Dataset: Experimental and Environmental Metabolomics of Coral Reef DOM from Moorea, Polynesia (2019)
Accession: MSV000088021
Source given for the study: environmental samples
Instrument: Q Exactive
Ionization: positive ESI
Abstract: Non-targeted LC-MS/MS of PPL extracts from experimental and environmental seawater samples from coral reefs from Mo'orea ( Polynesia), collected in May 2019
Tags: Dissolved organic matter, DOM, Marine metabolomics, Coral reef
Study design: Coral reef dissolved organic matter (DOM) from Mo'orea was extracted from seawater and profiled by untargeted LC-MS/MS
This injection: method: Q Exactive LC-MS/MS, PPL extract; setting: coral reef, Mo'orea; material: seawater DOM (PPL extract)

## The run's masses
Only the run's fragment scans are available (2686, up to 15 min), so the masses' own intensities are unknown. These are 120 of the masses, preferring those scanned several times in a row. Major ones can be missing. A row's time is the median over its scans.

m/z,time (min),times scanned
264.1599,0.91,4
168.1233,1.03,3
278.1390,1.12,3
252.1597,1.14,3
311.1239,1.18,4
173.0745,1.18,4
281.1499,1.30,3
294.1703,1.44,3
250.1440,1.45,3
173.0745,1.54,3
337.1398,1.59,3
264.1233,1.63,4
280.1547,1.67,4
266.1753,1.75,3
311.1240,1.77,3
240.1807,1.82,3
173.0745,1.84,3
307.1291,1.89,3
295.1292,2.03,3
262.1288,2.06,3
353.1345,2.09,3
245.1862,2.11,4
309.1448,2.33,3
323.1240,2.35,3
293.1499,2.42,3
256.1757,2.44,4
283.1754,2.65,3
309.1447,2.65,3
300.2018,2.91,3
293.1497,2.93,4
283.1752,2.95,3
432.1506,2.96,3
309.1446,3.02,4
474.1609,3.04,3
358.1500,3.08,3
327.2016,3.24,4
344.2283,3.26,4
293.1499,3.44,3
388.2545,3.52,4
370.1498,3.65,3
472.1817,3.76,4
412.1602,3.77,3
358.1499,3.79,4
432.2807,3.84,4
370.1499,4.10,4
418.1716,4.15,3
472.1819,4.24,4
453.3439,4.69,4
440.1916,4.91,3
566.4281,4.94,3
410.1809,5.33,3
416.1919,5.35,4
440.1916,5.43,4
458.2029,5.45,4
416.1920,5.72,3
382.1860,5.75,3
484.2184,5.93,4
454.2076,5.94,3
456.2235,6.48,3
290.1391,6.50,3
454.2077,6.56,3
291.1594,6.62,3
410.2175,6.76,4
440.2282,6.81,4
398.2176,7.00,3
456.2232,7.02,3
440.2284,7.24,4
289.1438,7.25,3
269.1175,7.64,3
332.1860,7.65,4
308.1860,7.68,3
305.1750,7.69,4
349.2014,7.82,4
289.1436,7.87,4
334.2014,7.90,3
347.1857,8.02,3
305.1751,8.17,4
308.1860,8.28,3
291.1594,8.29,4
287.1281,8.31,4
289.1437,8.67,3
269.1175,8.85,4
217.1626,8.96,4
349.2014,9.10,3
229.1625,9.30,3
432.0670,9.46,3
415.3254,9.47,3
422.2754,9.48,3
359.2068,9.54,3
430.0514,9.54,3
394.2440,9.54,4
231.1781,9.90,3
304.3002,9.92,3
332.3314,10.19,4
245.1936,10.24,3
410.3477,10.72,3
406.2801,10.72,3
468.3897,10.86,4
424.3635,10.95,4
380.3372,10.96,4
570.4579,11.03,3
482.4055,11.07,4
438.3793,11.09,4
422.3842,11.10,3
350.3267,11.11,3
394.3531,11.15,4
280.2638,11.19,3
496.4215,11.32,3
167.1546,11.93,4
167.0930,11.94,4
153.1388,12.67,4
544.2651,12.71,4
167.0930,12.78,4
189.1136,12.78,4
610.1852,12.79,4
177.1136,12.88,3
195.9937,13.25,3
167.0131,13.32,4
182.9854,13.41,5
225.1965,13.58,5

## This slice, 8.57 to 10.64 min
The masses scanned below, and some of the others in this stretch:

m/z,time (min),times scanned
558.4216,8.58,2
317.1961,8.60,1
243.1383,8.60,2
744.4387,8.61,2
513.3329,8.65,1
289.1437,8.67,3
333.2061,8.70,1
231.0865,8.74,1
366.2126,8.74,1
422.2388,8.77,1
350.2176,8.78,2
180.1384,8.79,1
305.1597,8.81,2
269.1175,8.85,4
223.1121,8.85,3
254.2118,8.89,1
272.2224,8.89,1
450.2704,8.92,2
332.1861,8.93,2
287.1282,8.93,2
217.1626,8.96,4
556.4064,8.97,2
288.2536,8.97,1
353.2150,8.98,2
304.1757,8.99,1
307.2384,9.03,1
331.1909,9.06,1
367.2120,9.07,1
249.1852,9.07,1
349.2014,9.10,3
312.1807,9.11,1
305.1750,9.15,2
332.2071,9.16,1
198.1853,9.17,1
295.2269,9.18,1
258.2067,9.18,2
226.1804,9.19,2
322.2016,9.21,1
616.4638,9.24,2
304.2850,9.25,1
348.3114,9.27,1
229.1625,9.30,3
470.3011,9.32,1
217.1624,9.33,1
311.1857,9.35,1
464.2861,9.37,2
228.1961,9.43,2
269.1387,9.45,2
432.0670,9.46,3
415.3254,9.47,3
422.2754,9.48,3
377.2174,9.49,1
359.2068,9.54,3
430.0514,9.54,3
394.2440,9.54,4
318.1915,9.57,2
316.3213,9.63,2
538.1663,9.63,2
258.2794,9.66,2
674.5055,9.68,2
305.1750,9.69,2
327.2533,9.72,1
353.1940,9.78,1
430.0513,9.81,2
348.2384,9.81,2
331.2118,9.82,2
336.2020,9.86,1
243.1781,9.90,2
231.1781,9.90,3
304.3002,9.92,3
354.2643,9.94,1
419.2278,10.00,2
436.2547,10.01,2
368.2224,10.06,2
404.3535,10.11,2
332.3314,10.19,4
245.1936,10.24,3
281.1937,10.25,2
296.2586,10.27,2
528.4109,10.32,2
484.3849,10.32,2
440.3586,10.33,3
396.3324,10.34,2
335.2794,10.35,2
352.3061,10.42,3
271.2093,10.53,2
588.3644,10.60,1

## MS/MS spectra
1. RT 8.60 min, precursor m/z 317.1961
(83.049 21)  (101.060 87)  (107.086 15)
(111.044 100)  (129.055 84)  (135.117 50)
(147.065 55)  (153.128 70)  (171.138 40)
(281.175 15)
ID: Ion C16H29O6+, likely [M+H]+ of C16H28O6; structure open.
Peak assignments: m/z 281.175 C16H25O4+ loss of 2 H2O; m/z 171.138 C10H19O2+; m/z 153.128 C10H17O+; m/z 147.065 C6H11O4+; m/z 135.117 C10H15+; m/z 129.055 C6H9O3+; m/z 111.044 C6H7O2+; m/z 107.086 C8H11+; m/z 101.060 C5H9O2+; m/z 83.049 C5H7O+

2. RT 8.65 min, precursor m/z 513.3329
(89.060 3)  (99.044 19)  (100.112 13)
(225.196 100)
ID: Ion formula probably C30H45N2O5+.
Peak assignments: m/z 225.196 C13H25N2O+; m/z 100.112 C6H14N+; m/z 99.044 C5H7O2+

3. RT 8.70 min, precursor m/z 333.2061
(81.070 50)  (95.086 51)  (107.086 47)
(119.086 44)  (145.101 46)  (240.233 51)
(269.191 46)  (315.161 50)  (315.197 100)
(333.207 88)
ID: Ion formula C20H29O4+; adduct and structure open.
Peak assignments: m/z 333.207 C20H29O4+ precursor; m/z 315.197 C20H27O3+ loss of H2O; m/z 269.191 C19H25O+ loss of CH2O2 + H2O; m/z 145.101 C11H13+; m/z 119.086 C9H11+; m/z 107.086 C8H11+; m/z 95.086 C7H11+; m/z 81.070 C6H9+

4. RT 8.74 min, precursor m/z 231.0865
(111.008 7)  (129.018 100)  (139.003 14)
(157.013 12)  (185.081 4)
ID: Ion formula C10H15O6+; adduct and structure open.
Peak assignments: m/z 185.081 C9H13O4+ loss of CH2O2; m/z 157.013 C6H5O5+ loss of C4H10O; m/z 129.018 C5H5O4+; m/z 111.008 C5H3O3+

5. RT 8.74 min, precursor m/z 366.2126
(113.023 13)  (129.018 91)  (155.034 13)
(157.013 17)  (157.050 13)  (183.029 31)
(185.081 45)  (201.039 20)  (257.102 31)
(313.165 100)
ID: Ion C16H32NO8+, likely [M+NH4]+ of C16H28O8; structure open.
Peak assignments: m/z 313.165 C16H25O6+ loss of 2 H2O + NH3; m/z 201.039 C8H9O6+; m/z 185.081 C9H13O4+; m/z 183.029 C8H7O5+; m/z 157.050 C7H9O4+; m/z 157.013 C6H5O5+; m/z 155.034 C7H7O4+; m/z 129.018 C5H5O4+; m/z 113.023 C5H5O3+

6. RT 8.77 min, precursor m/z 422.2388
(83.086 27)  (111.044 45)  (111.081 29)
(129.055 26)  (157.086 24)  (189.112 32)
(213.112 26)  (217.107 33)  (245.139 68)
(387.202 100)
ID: Ion C19H36NO9+, likely [M+NH4]+ of C19H32O9; structure open.
Peak assignments: m/z 387.202 C19H31O8+ loss of H2O + NH3; m/z 245.139 C12H21O5+; m/z 217.107 C10H17O5+; m/z 213.112 C11H17O4+; m/z 189.112 C9H17O4+; m/z 157.086 C8H13O3+; m/z 129.055 C6H9O3+; m/z 111.081 C7H11O+; m/z 111.044 C6H7O2+; m/z 83.086 C6H11+

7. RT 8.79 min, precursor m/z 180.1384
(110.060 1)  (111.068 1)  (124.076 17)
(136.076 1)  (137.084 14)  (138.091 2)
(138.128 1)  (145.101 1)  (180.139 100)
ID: Ion formula C11H18NO+; adduct and structure open.
Peak assignments: m/z 180.139 C11H18NO+ precursor; m/z 138.091 C8H12NO+ loss of C3H6; m/z 137.084 C8H11NO+•; m/z 124.076 C7H10NO+ loss of C4H8; m/z 110.060 C6H8NO+ loss of C5H10

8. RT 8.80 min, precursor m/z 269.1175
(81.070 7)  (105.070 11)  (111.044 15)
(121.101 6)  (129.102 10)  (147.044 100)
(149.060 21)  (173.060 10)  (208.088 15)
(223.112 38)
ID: Ion formula C17H17O3+; adduct and structure open.
Peak assignments: m/z 223.112 C16H15O+ loss of CH2O2; m/z 208.088 C15H12O+•; m/z 173.060 C11H9O2+ loss of C6H8O; m/z 149.060 C9H9O2+; m/z 147.044 C9H7O2+; m/z 121.101 C9H13+; m/z 111.044 C6H7O2+; m/z 105.070 C8H9+; m/z 81.070 C6H9+

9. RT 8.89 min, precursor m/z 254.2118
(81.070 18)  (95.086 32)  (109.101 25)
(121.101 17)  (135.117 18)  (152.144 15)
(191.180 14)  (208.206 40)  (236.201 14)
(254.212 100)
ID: Ion formula C15H28NO2+; adduct and structure open.
Peak assignments: m/z 254.212 C15H28NO2+ precursor; m/z 236.201 C15H26NO+ loss of H2O; m/z 208.206 C14H26N+ loss of CH2O2; m/z 191.180 C14H23+ loss of CH5NO2; m/z 152.144 C10H18N+; m/z 135.117 C10H15+; m/z 121.101 C9H13+; m/z 109.101 C8H13+; m/z 95.086 C7H11+; m/z 81.070 C6H9+

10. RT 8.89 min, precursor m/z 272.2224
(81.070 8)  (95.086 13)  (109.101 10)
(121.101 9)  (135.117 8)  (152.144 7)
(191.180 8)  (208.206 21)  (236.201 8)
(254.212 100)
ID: Ion C15H30NO3+, likely [M+H]+ of C15H29NO3; structure open.
Possible structures for C15H29NO3 [M+H]+ (probability): 15-amino-15-oxopentadecanoic acid, NC(=O)CCCCCCCCCCCCCC(=O)O (in silico) (16%); not listed (84%)
Peak assignments: m/z 254.212 C15H28NO2+ loss of H2O; m/z 236.201 C15H26NO+ loss of 2 H2O; m/z 208.206 C14H26N+ loss of CH2O2 + H2O; m/z 191.180 C14H23+; m/z 152.144 C10H18N+; m/z 135.117 C10H15+; m/z 121.101 C9H13+; m/z 109.101 C8H13+; m/z 95.086 C7H11+; m/z 81.070 C6H9+

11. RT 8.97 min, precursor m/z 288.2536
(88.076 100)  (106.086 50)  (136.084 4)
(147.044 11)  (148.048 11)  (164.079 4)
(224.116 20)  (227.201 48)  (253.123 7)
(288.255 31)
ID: Level 3: C16H33NO3 | [M+H]+ | Lauryl diethanolamide or isomer | CCCCCCCCCCCC(=O)N(CCO)CCO The spectrum does not place double bonds or branches.
Peak assignments: m/z 288.255 C16H34NO3+ precursor; m/z 227.201 C14H27O2+ loss of C2H7NO; m/z 106.086 C4H12NO2+; m/z 88.076 C4H10NO+

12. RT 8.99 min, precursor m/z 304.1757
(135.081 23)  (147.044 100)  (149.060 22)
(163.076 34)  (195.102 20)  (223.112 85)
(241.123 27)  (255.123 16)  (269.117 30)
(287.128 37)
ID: Ion C14H26NO6+, likely [M+NH4]+ of C14H22O6; structure open.
Peak assignments: m/z 255.123 C13H19O5+; m/z 195.102 C11H15O3+; m/z 163.076 C10H11O2+; m/z 149.060 C9H9O2+; m/z 147.044 C9H7O2+; m/z 135.081 C9H11O+

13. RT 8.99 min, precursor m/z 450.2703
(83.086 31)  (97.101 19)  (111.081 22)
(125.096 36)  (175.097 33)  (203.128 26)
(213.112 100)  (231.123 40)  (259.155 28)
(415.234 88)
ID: Ion C21H40NO9+, likely [M+NH4]+ of C21H36O9; structure open.
Peak assignments: m/z 415.234 C21H35O8+ loss of H2O + NH3; m/z 259.155 C13H23O5+; m/z 231.123 C11H19O5+; m/z 213.112 C11H17O4+; m/z 203.128 C10H19O4+; m/z 175.097 C8H15O4+; m/z 125.096 C8H13O+; m/z 111.081 C7H11O+; m/z 97.101 C7H13+; m/z 83.086 C6H11+

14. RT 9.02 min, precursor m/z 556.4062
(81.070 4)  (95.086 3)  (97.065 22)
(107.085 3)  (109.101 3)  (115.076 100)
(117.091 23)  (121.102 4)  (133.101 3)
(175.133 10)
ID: Ion C27H58NO10+, likely [M+NH4]+ of C27H54O10; structure open.
Peak assignments: m/z 175.133 C9H19O3+; m/z 117.091 C6H13O2+; m/z 115.076 C6H11O2+; m/z 97.065 C6H9O+; m/z 81.070 C6H9+

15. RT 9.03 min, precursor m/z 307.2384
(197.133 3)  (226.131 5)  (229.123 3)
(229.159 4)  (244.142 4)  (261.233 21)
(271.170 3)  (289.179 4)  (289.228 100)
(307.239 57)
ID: Ion C18H31N2O2+, likely [M+H]+ of C18H30N2O2; structure open.
Peak assignments: m/z 307.239 C18H31N2O2+ precursor; m/z 289.228 C18H29N2O+ loss of H2O; m/z 261.233 C17H29N2+ loss of CH2O2; m/z 229.159 C16H21O+

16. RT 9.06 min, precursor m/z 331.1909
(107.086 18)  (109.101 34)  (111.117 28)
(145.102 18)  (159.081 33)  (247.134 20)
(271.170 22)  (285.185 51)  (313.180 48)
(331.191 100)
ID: Ion formula C20H27O4+; adduct and structure open.
Peak assignments: m/z 331.191 C20H27O4+ precursor; m/z 313.180 C20H25O3+ loss of H2O; m/z 285.185 C19H25O2+ loss of CH2O2; m/z 271.170 C18H23O2+ loss of C2H4O2; m/z 247.134 C15H19O3+ loss of C5H8O; m/z 159.081 C11H11O+; m/z 145.102 C11H13+; m/z 111.117 C8H15+; m/z 109.101 C8H13+; m/z 107.086 C8H11+

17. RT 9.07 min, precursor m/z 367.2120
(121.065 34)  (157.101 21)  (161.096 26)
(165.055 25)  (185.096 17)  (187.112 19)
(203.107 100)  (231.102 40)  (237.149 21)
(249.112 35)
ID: Ion formula C20H31O6+; adduct and structure open.
Peak assignments: m/z 249.112 C14H17O4+; m/z 237.149 C14H21O3+; m/z 203.107 C13H15O2+; m/z 187.112 C13H15O+; m/z 185.096 C13H13O+; m/z 165.055 C9H9O3+; m/z 161.096 C11H13O+; m/z 157.101 C12H13+; m/z 121.065 C8H9O+

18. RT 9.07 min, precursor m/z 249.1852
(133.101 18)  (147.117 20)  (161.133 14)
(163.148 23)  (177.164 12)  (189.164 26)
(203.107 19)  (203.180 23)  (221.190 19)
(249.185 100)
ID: Ion formula C16H25O2+; adduct and structure open.
Peak assignments: m/z 249.185 C16H25O2+ precursor; m/z 221.190 C15H25O+ loss of CO; m/z 203.180 C15H23+ loss of CH2O2; m/z 189.164 C14H21+ loss of C2H4O2; m/z 177.164 C13H21+ loss of C3H4O2; m/z 163.148 C12H19+ loss of C4H6O2; m/z 161.133 C12H17+ loss of C4H8O2; m/z 147.117 C11H15+; m/z 133.101 C10H13+

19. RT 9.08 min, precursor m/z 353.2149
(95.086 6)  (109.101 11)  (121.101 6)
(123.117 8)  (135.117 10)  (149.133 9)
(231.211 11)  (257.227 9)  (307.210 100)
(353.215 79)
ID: Ion C20H33O3S+, likely [M+H]+ of C20H32O3S; structure open.
Peak assignments: m/z 353.215 C20H33O3S+ precursor; m/z 307.210 C19H31OS+ loss of CH2O2; m/z 257.227 C19H29+ loss of CH4O3S; m/z 231.211 C17H27+; m/z 149.133 C11H17+; m/z 135.117 C10H15+; m/z 123.117 C9H15+; m/z 121.101 C9H13+; m/z 109.101 C8H13+; m/z 95.086 C7H11+

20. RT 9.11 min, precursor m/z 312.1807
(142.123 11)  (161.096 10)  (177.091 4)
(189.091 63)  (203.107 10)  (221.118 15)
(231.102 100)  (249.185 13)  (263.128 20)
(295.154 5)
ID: Ion formula probably C16H26NO5+.
Peak assignments: m/z 295.154 C16H23O5+ loss of NH3; m/z 263.128 C15H19O4+; m/z 231.102 C14H15O3+; m/z 221.118 C13H17O3+ loss of C3H9NO2; m/z 203.107 C13H15O2+; m/z 177.091 C11H13O2+; m/z 161.096 C11H13O+

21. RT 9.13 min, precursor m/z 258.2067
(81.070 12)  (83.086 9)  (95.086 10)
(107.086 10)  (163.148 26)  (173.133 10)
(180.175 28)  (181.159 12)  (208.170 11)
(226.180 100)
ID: Ion formula C14H28NO3+; adduct and structure open. Class: Fatty Acyls.
Peak assignments: m/z 226.180 C13H24NO2+ loss of CH4O; m/z 208.170 C13H22NO+; m/z 181.159 C12H21O+ loss of C2H7NO2; m/z 180.175 C12H22N+ loss of C2H6O3; m/z 173.133 C13H17+; m/z 163.148 C12H19+; m/z 107.086 C8H11+; m/z 95.086 C7H11+; m/z 83.086 C6H11+; m/z 81.070 C6H9+

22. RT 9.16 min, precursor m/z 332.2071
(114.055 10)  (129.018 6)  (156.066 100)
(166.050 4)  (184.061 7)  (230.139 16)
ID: Ion C16H30NO6+, likely [M+H]+ of C16H29NO6; structure open.
Peak assignments: m/z 230.139 C11H20NO4+; m/z 156.066 C7H10NO3+; m/z 129.018 C5H5O4+; m/z 114.055 C5H8NO2+

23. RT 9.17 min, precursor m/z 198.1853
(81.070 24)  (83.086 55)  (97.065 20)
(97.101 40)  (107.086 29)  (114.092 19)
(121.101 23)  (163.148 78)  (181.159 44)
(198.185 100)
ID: Ion formula C12H24NO+; adduct and structure open.
Peak assignments: m/z 198.185 C12H24NO+ precursor; m/z 181.159 C12H21O+ loss of NH3; m/z 163.148 C12H19+ loss of H2O + NH3; m/z 121.101 C9H13+; m/z 114.092 C6H12NO+ loss of C6H12; m/z 107.086 C8H11+; m/z 97.101 C7H13+; m/z 97.065 C6H9O+; m/z 83.086 C6H11+; m/z 81.070 C6H9+

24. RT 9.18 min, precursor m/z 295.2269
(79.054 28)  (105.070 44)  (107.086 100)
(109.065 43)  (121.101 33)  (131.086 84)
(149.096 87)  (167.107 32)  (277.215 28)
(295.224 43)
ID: Ion formula C18H31O3+; adduct and structure open.
Peak assignments: m/z 295.224 C18H31O3+ precursor; m/z 167.107 C10H15O2+; m/z 149.096 C10H13O+; m/z 131.086 C10H11+; m/z 121.101 C9H13+; m/z 109.065 C7H9O+; m/z 107.086 C8H11+; m/z 105.070 C8H9+; m/z 79.054 C6H7+

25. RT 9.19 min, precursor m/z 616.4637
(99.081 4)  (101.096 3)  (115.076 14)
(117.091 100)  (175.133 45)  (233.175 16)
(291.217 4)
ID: PPG (10), CC(O)COC(C)COC(C)COC(C)COC(C)COC(C)COC(C)COC(C)COC(C)COC(C)CO or a close isomer (C30H62O11, [M+NH4]+).
Possible structures for C30H62O11 [M+NH4]+ (probability): PPG (10), CC(O)COC(C)COC(C)COC(C)COC(C)COC(C)COC(C)COC(C)COC(C)COC(C)CO (48%); CC(O)COC(C)COC(C)COC(C)COC(C)COCC(C)OCC(C)OCC(C)OCC(C)OCC(C)O (10%); not listed (42%)
Peak assignments: m/z 291.217 C15H31O5+; m/z 233.175 C12H25O4+; m/z 175.133 C9H19O3+; m/z 117.091 C6H13O2+; m/z 115.076 C6H11O2+; m/z 99.081 C6H11O+

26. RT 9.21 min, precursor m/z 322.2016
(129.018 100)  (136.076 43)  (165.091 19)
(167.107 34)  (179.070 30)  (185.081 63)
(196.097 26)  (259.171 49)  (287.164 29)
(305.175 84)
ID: Ion formula C18H28NO4+; adduct and structure open.
Peak assignments: m/z 305.175 C18H25O4+ loss of NH3; m/z 287.164 C18H23O3+ loss of H2O + NH3; m/z 196.097 C10H14NO3+; m/z 185.081 C9H13O4+; m/z 179.070 C10H11O3+; m/z 167.107 C10H15O2+; m/z 165.091 C10H13O2+; m/z 129.018 C5H5O4+

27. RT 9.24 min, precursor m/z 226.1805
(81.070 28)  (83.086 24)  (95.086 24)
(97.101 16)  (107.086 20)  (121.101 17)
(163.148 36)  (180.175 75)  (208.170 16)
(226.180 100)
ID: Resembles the [M+H-H2O]+ spectrum of Brassylic acid (O=C(O)CCCCCCCCCCCC(=O)O, m/z 227.1642); the precursor differs by +HN -O. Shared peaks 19, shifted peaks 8. Ion formula C13H24NO2+. The formula is firmer than the structure.
Peak assignments: m/z 226.180 C13H24NO2+ precursor; m/z 208.170 C13H22NO+ loss of H2O; m/z 180.175 C12H22N+ loss of CH2O2; m/z 163.148 C12H19+ loss of CH5NO2; m/z 121.101 C9H13+; m/z 107.086 C8H11+; m/z 97.101 C7H13+; m/z 95.086 C7H11+; m/z 83.086 C6H11+; m/z 81.070 C6H9+

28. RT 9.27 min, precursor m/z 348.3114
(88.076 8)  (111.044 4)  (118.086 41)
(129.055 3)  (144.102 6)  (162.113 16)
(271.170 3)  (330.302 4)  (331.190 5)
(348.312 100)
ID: Ion C19H42NO4+, likely [M+H]+ of C19H41NO4; structure open.
Possible structures for C19H41NO4 [M+H]+ (probability): 1-[bis(2-hydroxyethyl)amino]-3-dodecoxypropan-2-ol, CCCCCCCCCCCCOCC(O)CN(CCO)CCO (47%); not listed (53%)
Peak assignments: m/z 348.312 C19H42NO4+ precursor; m/z 162.113 C7H16NO3+; m/z 144.102 C7H14NO2+; m/z 129.055 C6H9O3+; m/z 118.086 C5H12NO2+; m/z 111.044 C6H7O2+; m/z 88.076 C4H10NO+

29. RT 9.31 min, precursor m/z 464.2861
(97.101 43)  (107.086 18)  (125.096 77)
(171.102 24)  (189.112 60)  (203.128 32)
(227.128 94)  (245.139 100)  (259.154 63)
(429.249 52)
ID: Ion C22H42NO9+, likely [M+NH4]+ of C22H38O9; structure open.
Possible structures for C22H38O9 [M+NH4]+ (probability): COC(=O)CCCCCCCC(=O)OCC(O)COC(=O)CCCCCCCC(=O)O (in silico) (5%); COC(=O)CCCCCCCC(=O)OC(CO)COC(=O)CCCCCCCC(=O)O (in silico) (4%); COC(=O)CCCCCCCC(=O)OCC(CO)OC(=O)CCCCCCCC(=O)O (in silico) (4%); not listed (87%)
Peak assignments: m/z 429.249 C22H37O8+ loss of H2O + NH3; m/z 259.154 C13H23O5+; m/z 245.139 C12H21O5+; m/z 227.128 C12H19O4+; m/z 203.128 C10H19O4+; m/z 189.112 C9H17O4+; m/z 171.102 C9H15O3+; m/z 125.096 C8H13O+; m/z 107.086 C8H11+; m/z 97.101 C7H13+

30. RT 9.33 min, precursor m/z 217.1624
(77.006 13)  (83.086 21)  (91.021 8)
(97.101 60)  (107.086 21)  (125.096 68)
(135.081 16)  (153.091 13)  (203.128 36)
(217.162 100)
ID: Ion C12H25OS+, likely [M+H]+ of C12H24OS; structure open.
Peak assignments: m/z 217.162 C12H25OS+ precursor; m/z 125.096 C8H13O+; m/z 107.086 C8H11+; m/z 97.101 C7H13+; m/z 91.021 C3H7OS+; m/z 83.086 C6H11+; m/z 77.006 C2H5OS+

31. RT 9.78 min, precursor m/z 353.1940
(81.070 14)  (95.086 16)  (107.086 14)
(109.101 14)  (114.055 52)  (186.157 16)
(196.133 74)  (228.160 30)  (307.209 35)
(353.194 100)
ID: Ion formula C17H30NaO6+; adduct and structure open. Another ion of the same compound would help confirm this.

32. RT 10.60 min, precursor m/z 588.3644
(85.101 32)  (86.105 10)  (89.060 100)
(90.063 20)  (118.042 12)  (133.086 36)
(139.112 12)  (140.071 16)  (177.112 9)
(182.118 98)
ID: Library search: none. Candidate ion formulas, none certain: C32H50N3O7+, score 0.33. By mass alone: 140.071 C7H10NO2+, 139.112 C9H15O+, 133.086 C6H13O3+, 89.060 C4H9O2+, 85.101 C6H13+.

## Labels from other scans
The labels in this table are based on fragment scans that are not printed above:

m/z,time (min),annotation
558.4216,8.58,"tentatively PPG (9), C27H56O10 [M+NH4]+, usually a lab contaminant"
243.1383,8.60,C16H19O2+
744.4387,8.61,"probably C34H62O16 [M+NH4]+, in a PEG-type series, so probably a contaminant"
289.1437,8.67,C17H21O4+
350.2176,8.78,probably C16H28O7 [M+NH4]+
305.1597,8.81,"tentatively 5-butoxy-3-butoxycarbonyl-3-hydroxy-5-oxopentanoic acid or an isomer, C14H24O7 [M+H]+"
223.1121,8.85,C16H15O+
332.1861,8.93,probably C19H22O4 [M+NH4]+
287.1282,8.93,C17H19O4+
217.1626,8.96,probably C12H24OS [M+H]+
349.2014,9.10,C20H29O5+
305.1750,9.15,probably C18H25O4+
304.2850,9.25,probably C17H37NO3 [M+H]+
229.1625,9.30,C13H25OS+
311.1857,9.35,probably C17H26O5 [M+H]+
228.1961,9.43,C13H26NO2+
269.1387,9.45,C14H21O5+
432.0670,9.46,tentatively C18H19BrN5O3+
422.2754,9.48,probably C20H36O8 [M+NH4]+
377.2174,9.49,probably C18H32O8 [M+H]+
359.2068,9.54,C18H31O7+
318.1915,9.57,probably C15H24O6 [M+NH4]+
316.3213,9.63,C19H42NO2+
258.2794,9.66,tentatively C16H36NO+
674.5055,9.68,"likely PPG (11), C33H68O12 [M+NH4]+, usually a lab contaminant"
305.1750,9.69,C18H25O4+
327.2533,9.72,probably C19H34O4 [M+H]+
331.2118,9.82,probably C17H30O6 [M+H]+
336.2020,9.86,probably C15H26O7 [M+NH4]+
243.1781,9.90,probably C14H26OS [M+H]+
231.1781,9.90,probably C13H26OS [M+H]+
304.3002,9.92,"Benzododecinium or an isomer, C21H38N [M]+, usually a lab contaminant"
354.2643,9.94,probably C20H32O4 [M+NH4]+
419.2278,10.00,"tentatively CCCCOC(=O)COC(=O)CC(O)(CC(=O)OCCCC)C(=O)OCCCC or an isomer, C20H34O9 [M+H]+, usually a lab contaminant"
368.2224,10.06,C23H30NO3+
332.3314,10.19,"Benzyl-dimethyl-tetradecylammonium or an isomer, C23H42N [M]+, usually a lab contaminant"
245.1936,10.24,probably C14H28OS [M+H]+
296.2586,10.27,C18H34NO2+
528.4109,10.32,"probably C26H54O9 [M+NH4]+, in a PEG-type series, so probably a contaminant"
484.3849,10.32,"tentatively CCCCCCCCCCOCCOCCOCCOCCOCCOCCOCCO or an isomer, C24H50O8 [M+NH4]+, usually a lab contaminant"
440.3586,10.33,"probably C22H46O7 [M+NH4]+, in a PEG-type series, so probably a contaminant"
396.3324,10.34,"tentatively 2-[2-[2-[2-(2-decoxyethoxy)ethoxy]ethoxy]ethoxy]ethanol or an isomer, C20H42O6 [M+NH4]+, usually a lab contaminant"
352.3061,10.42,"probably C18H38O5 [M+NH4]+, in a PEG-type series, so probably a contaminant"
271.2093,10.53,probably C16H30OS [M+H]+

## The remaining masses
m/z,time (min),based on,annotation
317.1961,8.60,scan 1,probably C16H28O6 [M+H]+
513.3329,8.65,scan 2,tentatively C30H45N2O5+
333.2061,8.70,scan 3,C20H29O4+
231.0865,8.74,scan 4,C10H15O6+
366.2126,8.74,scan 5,probably C16H28O8 [M+NH4]+
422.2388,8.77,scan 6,probably C19H32O9 [M+NH4]+
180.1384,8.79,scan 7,C11H18NO+
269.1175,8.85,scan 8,C17H17O3+
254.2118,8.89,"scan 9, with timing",probably [M+H-H2O]+ of the molecule that gives 272.2224 (C15H29NO3)
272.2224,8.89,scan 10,probably C15H29NO3 [M+H]+
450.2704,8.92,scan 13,probably C21H36O9 [M+NH4]+
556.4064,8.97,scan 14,probably C27H54O10 [M+NH4]+
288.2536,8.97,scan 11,"tentatively Lauryl diethanolamide or an isomer, C16H33NO3 [M+H]+, usually a lab contaminant"
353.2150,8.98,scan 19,probably C20H32O3S [M+H]+
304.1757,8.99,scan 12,probably C14H22O6 [M+NH4]+
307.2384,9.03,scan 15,probably C18H30N2O2 [M+H]+
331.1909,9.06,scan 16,C20H27O4+
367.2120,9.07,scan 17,C20H31O6+
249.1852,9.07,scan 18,C16H25O2+
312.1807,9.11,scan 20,tentatively C16H26NO5+
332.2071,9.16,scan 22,probably C16H29NO6 [M+H]+
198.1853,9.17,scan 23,C12H24NO+
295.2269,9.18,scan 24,C18H31O3+
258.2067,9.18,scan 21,C14H28NO3+
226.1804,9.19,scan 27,C13H24NO2+
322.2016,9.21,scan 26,C18H28NO4+
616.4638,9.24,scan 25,"PPG (10) or an isomer, C30H62O11 [M+NH4]+, usually a lab contaminant"
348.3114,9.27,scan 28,probably C19H41NO4 [M+H]+
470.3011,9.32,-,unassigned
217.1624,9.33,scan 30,probably C12H24OS [M+H]+
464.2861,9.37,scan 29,probably C22H38O9 [M+NH4]+
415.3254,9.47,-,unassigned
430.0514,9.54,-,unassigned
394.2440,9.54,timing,probably [M+NH4]+ of the molecule that gives 377.2174 (C18H32O8)
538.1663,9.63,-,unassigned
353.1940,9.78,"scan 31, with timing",probably [M+Na]+ of the molecule that gives 331.2118 (C17H30O6)
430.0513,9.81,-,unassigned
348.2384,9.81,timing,probably [M+NH4]+ of the molecule that gives 331.2118 (C17H30O6)
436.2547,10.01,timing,"probably [M+NH4]+ of the molecule that gives 419.2278 (C20H34O9), usually a lab contaminant"
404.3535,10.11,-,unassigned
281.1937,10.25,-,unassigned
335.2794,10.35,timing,"probably [M+H]+ of the molecule that gives 352.3061 (C18H38O5), in a PEG-type series, so probably a contaminant"
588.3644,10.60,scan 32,unassigned

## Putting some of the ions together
- At 8.89 min, 2 masses probably come from one molecule, C15H29NO3: 272.2224 [M+H]+ and 254.2118 [M+H-H2O]+.
- At 9.49 min, 2 masses probably come from one molecule, C18H32O8: 377.2174 [M+H]+ and 394.2440 [M+NH4]+.
- At 9.82 min, 3 masses probably come from one molecule, C17H30O6: 331.2118 [M+H]+, 353.1940 [M+Na]+ and 348.2384 [M+NH4]+.
- At 10.00 min, 2 masses probably come from one molecule, tentatively CCCCOC(=O)COC(=O)CC(O)(CC(=O)OCCCC)C(=O)OCCCC or an isomer (C20H34O9), usually a lab contaminant: 419.2278 [M+H]+ and 436.2547 [M+NH4]+.
- At 10.42 min, 2 masses probably come from one molecule, C18H38O5, in a PEG-type series, so probably a contaminant: 352.3061 [M+NH4]+ and 335.2794 [M+H]+.